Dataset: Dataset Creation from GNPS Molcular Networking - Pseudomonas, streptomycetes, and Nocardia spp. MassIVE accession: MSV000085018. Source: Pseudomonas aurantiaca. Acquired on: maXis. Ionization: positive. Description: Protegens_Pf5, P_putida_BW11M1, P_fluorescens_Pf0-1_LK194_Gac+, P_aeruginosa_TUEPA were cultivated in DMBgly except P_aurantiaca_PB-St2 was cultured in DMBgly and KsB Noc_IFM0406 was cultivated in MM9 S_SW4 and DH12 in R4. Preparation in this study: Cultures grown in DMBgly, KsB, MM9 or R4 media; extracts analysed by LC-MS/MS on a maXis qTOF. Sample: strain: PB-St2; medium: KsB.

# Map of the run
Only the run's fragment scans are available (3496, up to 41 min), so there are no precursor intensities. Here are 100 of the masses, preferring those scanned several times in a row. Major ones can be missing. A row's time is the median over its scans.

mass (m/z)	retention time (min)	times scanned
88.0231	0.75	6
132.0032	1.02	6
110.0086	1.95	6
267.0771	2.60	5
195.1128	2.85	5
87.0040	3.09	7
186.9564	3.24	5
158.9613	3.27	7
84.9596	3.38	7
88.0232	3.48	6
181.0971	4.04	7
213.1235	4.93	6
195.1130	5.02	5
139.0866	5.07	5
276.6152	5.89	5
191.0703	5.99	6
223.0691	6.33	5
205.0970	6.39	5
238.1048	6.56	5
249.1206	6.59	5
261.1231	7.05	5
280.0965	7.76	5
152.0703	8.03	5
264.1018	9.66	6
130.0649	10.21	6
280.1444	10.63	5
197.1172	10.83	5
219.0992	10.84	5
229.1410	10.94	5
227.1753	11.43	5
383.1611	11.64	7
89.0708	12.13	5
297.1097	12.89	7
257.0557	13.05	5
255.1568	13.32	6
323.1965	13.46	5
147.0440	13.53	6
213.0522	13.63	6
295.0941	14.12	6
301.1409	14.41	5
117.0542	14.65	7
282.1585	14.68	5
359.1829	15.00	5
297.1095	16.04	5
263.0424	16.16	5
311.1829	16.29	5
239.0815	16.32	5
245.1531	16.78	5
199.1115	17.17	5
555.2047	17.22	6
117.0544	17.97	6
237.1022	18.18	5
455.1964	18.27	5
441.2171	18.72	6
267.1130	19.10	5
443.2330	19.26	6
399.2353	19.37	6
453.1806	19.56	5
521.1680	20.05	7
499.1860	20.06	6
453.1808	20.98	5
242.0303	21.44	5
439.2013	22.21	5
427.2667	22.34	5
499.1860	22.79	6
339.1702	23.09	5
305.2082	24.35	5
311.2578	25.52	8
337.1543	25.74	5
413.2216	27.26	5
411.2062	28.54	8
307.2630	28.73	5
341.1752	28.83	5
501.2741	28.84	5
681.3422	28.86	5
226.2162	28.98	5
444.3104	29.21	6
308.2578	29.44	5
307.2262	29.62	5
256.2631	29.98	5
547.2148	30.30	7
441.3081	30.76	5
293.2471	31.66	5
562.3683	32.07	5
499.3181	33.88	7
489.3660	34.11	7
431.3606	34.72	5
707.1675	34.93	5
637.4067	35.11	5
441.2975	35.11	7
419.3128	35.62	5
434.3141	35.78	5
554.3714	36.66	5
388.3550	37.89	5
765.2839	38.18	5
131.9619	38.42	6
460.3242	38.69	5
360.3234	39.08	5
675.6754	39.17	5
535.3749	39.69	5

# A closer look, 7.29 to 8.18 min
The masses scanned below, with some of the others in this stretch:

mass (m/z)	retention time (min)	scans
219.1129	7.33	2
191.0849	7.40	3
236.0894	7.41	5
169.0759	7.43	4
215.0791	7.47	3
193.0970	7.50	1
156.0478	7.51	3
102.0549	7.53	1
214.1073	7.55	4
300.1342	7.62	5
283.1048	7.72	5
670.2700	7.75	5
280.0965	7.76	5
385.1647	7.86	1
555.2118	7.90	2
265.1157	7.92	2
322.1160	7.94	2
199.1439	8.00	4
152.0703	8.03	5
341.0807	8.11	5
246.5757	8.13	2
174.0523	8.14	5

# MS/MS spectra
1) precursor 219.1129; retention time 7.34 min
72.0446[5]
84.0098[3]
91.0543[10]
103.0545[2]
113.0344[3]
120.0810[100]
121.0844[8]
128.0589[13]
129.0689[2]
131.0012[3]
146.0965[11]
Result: Ion C12H15N2O2+, likely [M+H]+ of C12H14N2O2; structure open. Likely class: Carboxylic acids and derivatives.
Possible structures for C12H14N2O2 [M+H]+ (probability): Cyclo(L-Phe-Ala), CC1NC(=O)C(Cc2ccccc2)NC1=O 0.45 | something else 0.55
Annotated peaks: 72.0446: C3H6NO+ | 91.0543: C7H7+ | 120.0810: C8H10N+ | 146.0965: C10H12N+

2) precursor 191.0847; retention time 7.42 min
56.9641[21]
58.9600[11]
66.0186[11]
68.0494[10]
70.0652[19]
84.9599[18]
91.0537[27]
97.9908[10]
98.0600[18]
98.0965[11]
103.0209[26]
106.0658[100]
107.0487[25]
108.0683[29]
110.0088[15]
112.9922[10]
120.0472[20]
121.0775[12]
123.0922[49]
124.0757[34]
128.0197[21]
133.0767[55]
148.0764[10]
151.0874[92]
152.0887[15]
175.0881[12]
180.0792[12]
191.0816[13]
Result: Ion C7H15N2O2S+, likely [M+H]+ of C7H14N2O2S; structure open. Likely class: Carboxylic acids and derivatives. A better scan would help confirm this.
Annotated peaks: 68.0494: C4H6N+ | 70.0652: C4H8N+ | 91.0537: C7H7+ | 98.0600: C5H8NO+ | 98.0965: C6H12N+ | 103.0209: C4H7OS+ | 106.0658: C7H8N+ | 107.0487: C7H7O+ | 120.0472: C4H10NOS+ | 123.0922: C7H11N2+ | 124.0757: C7H10NO+

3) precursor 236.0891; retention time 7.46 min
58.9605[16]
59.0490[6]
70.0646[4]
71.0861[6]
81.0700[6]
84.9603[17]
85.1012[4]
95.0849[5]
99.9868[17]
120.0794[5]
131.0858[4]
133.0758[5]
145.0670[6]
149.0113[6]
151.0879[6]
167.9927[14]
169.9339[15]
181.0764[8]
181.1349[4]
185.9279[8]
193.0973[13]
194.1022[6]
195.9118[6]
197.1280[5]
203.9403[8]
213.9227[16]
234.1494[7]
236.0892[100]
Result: Composition C10H15NNaO4+; not identified further. This ion alone may not settle the call. Some main peaks are unassigned, so the spectrum may be mixed.

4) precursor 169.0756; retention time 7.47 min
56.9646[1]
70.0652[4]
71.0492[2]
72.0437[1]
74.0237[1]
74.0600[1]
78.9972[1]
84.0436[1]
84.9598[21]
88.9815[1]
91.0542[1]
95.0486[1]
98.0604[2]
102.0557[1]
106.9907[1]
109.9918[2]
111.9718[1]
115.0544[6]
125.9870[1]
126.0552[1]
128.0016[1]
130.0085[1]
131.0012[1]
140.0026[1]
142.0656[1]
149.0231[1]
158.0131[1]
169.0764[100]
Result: Ion C11H9N2+, likely [M+H]+ of C11H8N2; structure open.

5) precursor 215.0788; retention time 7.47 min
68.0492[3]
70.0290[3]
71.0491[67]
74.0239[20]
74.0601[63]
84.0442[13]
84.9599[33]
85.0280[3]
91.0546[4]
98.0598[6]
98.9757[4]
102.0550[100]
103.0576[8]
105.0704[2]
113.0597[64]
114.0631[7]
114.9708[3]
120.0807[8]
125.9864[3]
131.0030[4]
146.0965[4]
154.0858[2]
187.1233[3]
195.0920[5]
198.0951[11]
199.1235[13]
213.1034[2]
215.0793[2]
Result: Ion C10H12N2NaO2+, likely [M+Na]+ of C10H12N2O2; structure open. This ion alone may not settle the call.
Annotated peaks: 71.0491: C4H7O+ | 74.0239: C2H4NO2+ | 74.0601: C3H8NO+ | 84.0442: C4H6NO+ | 98.0598: C5H8NO+ | 102.0550: C4H8NO2+ | 113.0597: C6H9O2+ | 120.0807: C8H10N+ | 215.0793: precursor

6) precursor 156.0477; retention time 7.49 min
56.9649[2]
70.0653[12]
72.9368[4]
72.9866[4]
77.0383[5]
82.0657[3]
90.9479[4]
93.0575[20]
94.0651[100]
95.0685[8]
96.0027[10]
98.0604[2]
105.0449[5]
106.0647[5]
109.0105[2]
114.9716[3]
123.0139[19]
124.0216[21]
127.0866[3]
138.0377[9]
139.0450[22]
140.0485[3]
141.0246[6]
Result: Ion C7H10NOS+, likely [M+H]+ of C7H9NOS; structure open.
Possible structures for C7H9NOS [M+H]+ (probability): N-(2-methylsulfanylphenyl)hydroxylamine, CSc1ccccc1NO 0.40 | something else 0.60
Annotated peaks: 70.0653: C4H8N+ | 77.0383: C6H5+ | 93.0575: C6H7N+• | 94.0651: C6H8N+ | 106.0647: C7H8N+ | 123.0139: C6H5NS+• | 124.0216: C6H6NS+ | 138.0377: C7H8NS+ | 139.0450: C7H9NS+•

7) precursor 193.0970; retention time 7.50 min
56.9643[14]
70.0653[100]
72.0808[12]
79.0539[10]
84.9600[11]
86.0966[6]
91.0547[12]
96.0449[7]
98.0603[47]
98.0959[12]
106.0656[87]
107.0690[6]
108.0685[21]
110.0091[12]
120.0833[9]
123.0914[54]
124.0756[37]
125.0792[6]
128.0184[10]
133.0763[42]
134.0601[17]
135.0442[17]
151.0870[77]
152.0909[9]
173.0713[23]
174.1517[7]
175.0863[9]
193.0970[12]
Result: Elutes with scan 5, and the two masses fit one molecule, C10H12N2O2, as [M+Na]+ there and [M+H]+ here. The ion is then C10H13N2O2+.
Annotated peaks: 70.0653: C4H8N+ | 72.0808: C4H10N+ | 79.0539: C6H7+ | 91.0547: C7H7+ | 96.0449: C5H6NO+ | 98.0603: C5H8NO+ | 106.0656: C7H8N+ | 123.0914: C7H11N2+ | 124.0756: C7H10NO+ | 133.0763: C8H9N2+ | 134.0601: C8H8NO+ | 135.0442: C8H7O2+ | 151.0870: C8H11N2O+ | 175.0863: C10H11N2O+ | 193.0970: precursor

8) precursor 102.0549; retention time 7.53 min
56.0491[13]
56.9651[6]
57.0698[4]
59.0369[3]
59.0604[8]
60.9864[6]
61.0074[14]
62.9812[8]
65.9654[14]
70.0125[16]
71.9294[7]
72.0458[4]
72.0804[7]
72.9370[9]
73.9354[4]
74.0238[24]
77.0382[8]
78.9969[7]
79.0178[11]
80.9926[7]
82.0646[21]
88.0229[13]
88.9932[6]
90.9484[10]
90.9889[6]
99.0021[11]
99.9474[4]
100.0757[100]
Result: Composition C4H8NO2+; not identified further. Possibly formed in the source. Some main peaks are unassigned, so the spectrum may be mixed.

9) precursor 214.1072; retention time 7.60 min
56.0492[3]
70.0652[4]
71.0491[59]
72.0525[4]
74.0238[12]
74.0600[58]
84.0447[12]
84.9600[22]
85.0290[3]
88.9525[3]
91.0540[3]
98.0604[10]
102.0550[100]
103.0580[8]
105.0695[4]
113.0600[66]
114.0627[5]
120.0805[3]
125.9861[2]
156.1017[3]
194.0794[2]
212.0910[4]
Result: C10H15NO4, seen as [M+H]+. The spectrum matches 3-oxo-C6-homoserine lactone, CCCC(=O)CC(=O)NC1CCOC1=O (MSI level 2).
Annotated peaks: 56.0492: C3H6N+ | 71.0491: C4H7O+ | 74.0238: C2H4NO2+ | 74.0600: C3H8NO+ | 84.0447: C4H6NO+ | 85.0290: C4H5O2+ | 98.0604: C5H8NO+ | 102.0550: C4H8NO2+ | 113.0600: C6H9O2+ | 156.1017: C8H14NO2+

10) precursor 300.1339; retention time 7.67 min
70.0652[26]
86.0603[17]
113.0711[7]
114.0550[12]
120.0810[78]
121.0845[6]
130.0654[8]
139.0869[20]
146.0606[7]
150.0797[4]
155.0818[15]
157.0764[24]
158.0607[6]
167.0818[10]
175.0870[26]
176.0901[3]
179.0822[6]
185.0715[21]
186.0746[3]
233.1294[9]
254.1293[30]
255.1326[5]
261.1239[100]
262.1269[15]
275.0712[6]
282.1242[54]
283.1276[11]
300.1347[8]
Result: Ion C16H18N3O3+, likely [M+H]+ of C16H17N3O3; structure open.
Possible structures for C16H17N3O3 [M+H]+ (probability): O=C1C2CC3(O)c4ccccc4NC3N2C(=O)C2CCCN12 0.35 | something else 0.65
Annotated peaks: 70.0652: C4H8N+ | 86.0603: C4H8NO+ | 113.0711: C5H9N2O+ | 114.0550: C5H8NO2+ | 120.0810: C8H10N+ | 130.0654: C9H8N+ | 139.0869: C7H11N2O+ | 146.0606: C9H8NO+ | 155.0818: C7H11N2O2+ | 157.0764: C10H9N2+ | 158.0607: C10H8NO+ | 167.0818: C8H11N2O2+ | 175.0870: C10H11N2O+ | 179.0822: C9H11N2O2+ | 185.0715: C11H9N2O+ | 233.1294: C13H17N2O2+ | 254.1293: C15H16N3O+ | 261.1239: C14H17N2O3+ | 282.1242: C16H16N3O2+ | 300.1347: precursor

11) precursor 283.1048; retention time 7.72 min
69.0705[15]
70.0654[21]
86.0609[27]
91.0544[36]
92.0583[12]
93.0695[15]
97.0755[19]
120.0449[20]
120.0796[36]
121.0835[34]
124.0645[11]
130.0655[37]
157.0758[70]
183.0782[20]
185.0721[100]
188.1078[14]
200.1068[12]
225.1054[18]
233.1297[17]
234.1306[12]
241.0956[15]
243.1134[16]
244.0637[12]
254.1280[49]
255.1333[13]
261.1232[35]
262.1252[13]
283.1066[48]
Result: Best ion formula, uncertain: C14H16N2NaO3+.
Annotated peaks: 69.0705: C5H9+ | 70.0654: C4H8N+ | 86.0609: C4H8NO+ | 91.0544: C7H7+ | 93.0695: C7H9+ | 97.0755: C5H9N2+ | 120.0449: C7H6NO+ | 120.0796: C6H11NNa+ | 130.0655: C9H8N+ | 157.0758: C10H9N2+ | 183.0782: C11H12NaO+ | 185.0721: C11H9N2O+ | 188.1078: C12H14NO+ | 200.1068: C13H14NO+ | 241.0956: C12H14N2NaO2+ | 243.1134: C14H15N2O2+ | 283.1066: precursor

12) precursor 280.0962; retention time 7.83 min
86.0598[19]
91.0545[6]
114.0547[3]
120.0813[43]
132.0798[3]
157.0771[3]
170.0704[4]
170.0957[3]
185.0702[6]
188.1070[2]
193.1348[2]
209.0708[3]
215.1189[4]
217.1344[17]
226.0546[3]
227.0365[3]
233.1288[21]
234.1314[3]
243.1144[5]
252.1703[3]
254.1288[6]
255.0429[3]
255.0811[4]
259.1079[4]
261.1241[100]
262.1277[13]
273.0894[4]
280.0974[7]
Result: Small ions: 120.0813 C8H10N+, 91.0545 C7H7+, 86.0598 C4H8NO+. No formula scored well. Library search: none.

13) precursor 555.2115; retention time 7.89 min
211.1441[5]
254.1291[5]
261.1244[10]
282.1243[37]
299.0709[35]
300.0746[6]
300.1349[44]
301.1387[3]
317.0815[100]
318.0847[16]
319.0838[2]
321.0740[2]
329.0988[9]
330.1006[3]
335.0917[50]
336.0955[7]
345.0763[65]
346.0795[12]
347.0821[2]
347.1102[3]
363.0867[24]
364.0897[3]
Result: Tentative formulas, best first: C24H35N4O9S+ 0.08. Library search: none.

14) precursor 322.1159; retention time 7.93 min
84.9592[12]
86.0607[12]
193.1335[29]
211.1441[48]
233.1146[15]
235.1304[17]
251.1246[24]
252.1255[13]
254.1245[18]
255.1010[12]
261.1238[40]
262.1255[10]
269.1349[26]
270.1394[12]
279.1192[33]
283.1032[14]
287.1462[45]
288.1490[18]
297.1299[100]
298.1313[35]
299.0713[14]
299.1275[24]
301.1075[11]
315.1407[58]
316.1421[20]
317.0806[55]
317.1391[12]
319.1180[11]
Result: Composition C16H17N3NaO3+; not identified further. This ion alone may not settle the call. Some main peaks are unassigned, so the spectrum may be mixed.

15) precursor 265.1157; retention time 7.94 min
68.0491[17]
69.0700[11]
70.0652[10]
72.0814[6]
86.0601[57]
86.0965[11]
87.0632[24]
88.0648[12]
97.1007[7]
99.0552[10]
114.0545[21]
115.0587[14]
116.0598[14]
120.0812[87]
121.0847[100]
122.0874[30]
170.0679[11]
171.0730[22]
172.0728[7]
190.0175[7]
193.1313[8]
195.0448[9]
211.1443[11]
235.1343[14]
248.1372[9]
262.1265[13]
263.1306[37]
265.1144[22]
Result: Small ions: 120.0812 C8H10N+, 99.0552 C4H7N2O+, 86.0965 C5H12N+, 86.0601 C4H8NO+, 72.0814 C4H10N+, 70.0652 C4H8N+, 69.0700 C5H9+, 68.0491 C4H6N+. No formula scored well. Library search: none.

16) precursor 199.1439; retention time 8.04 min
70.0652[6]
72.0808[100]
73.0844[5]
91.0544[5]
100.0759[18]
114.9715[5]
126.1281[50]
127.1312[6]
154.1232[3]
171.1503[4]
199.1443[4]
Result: Composition C10H19N2O2+; not identified further.
Annotated peaks: 70.0652: C4H8N+ | 72.0808: C4H10N+ | 91.0544: C7H7+ | 100.0759: C5H10NO+ | 126.1281: C8H16N+ | 171.1503: C9H19N2O+ | 199.1443: precursor

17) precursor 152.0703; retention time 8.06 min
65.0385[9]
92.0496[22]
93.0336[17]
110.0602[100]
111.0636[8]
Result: Composition C8H10NO2+; not identified further.
Annotated peaks: 65.0385: C5H5+ | 92.0496: C6H6N+ | 93.0336: C6H5O+ | 110.0602: C6H8NO+

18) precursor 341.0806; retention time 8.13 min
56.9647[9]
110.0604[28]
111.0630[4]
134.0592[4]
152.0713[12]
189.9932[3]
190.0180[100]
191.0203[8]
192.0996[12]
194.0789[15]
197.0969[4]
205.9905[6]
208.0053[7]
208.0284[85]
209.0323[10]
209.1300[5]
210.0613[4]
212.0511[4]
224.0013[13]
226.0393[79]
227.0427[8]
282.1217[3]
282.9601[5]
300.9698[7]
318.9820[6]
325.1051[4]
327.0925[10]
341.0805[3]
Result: Small ions: 152.0713 C8H10NO2+, 110.0604 C6H8NO+. No formula scored well. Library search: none.

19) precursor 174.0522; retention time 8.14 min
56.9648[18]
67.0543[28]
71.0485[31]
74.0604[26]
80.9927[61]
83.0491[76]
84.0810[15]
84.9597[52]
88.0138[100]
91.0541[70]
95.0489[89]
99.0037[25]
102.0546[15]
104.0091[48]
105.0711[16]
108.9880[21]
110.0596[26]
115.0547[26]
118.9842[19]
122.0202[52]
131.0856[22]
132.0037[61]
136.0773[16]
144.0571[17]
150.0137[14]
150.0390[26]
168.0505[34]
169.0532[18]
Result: Best ion formula, uncertain: C8H9NNaO2+. This ion alone may not settle the call. Some main peaks are unassigned, so the spectrum may be mixed.

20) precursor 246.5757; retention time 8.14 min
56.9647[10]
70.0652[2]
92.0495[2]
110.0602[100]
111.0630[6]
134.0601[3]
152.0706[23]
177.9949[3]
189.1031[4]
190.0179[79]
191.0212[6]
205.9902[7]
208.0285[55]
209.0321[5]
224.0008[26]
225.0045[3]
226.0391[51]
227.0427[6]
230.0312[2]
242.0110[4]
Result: No formula scored well. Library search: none.

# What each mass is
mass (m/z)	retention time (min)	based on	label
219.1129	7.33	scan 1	probably C12H14N2O2 [M+H]+
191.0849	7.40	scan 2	probably C7H14N2O2S [M+H]+
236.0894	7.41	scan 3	probably C10H15NNaO4+ (the spectrum may be mixed)
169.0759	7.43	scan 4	probably C11H8N2 [M+H]+
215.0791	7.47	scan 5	probably C10H12N2O2 [M+Na]+
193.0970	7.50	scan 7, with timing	probably [M+H]+ of the molecule that gives 215.0791 (C10H12N2O2)
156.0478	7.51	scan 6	probably C7H9NOS [M+H]+
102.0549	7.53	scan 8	probably C4H8NO2+ (the spectrum may be mixed)
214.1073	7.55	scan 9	putatively 3-oxo-C6-homoserine lactone, C10H15NO4 [M+H]+
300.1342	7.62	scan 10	probably C16H17N3O3 [M+H]+
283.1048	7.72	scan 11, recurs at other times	tentatively C14H16N2NaO3+ (perhaps background, or a peak's tail)
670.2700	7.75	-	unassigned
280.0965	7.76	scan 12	unassigned
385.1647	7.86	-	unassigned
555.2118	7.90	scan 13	unassigned
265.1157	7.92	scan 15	unassigned
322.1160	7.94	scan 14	probably C16H17N3NaO3+ (the spectrum may be mixed)
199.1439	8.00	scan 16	C10H19N2O2+
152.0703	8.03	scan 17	C8H10NO2+
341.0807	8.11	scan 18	unassigned
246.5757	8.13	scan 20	unassigned
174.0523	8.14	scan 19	tentatively C8H9NNaO2+ (the spectrum may be mixed)

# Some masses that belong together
- At 7.47 min, 2 masses probably come from one molecule, C10H12N2O2: 215.0791 [M+Na]+ and 193.0970 [M+H]+.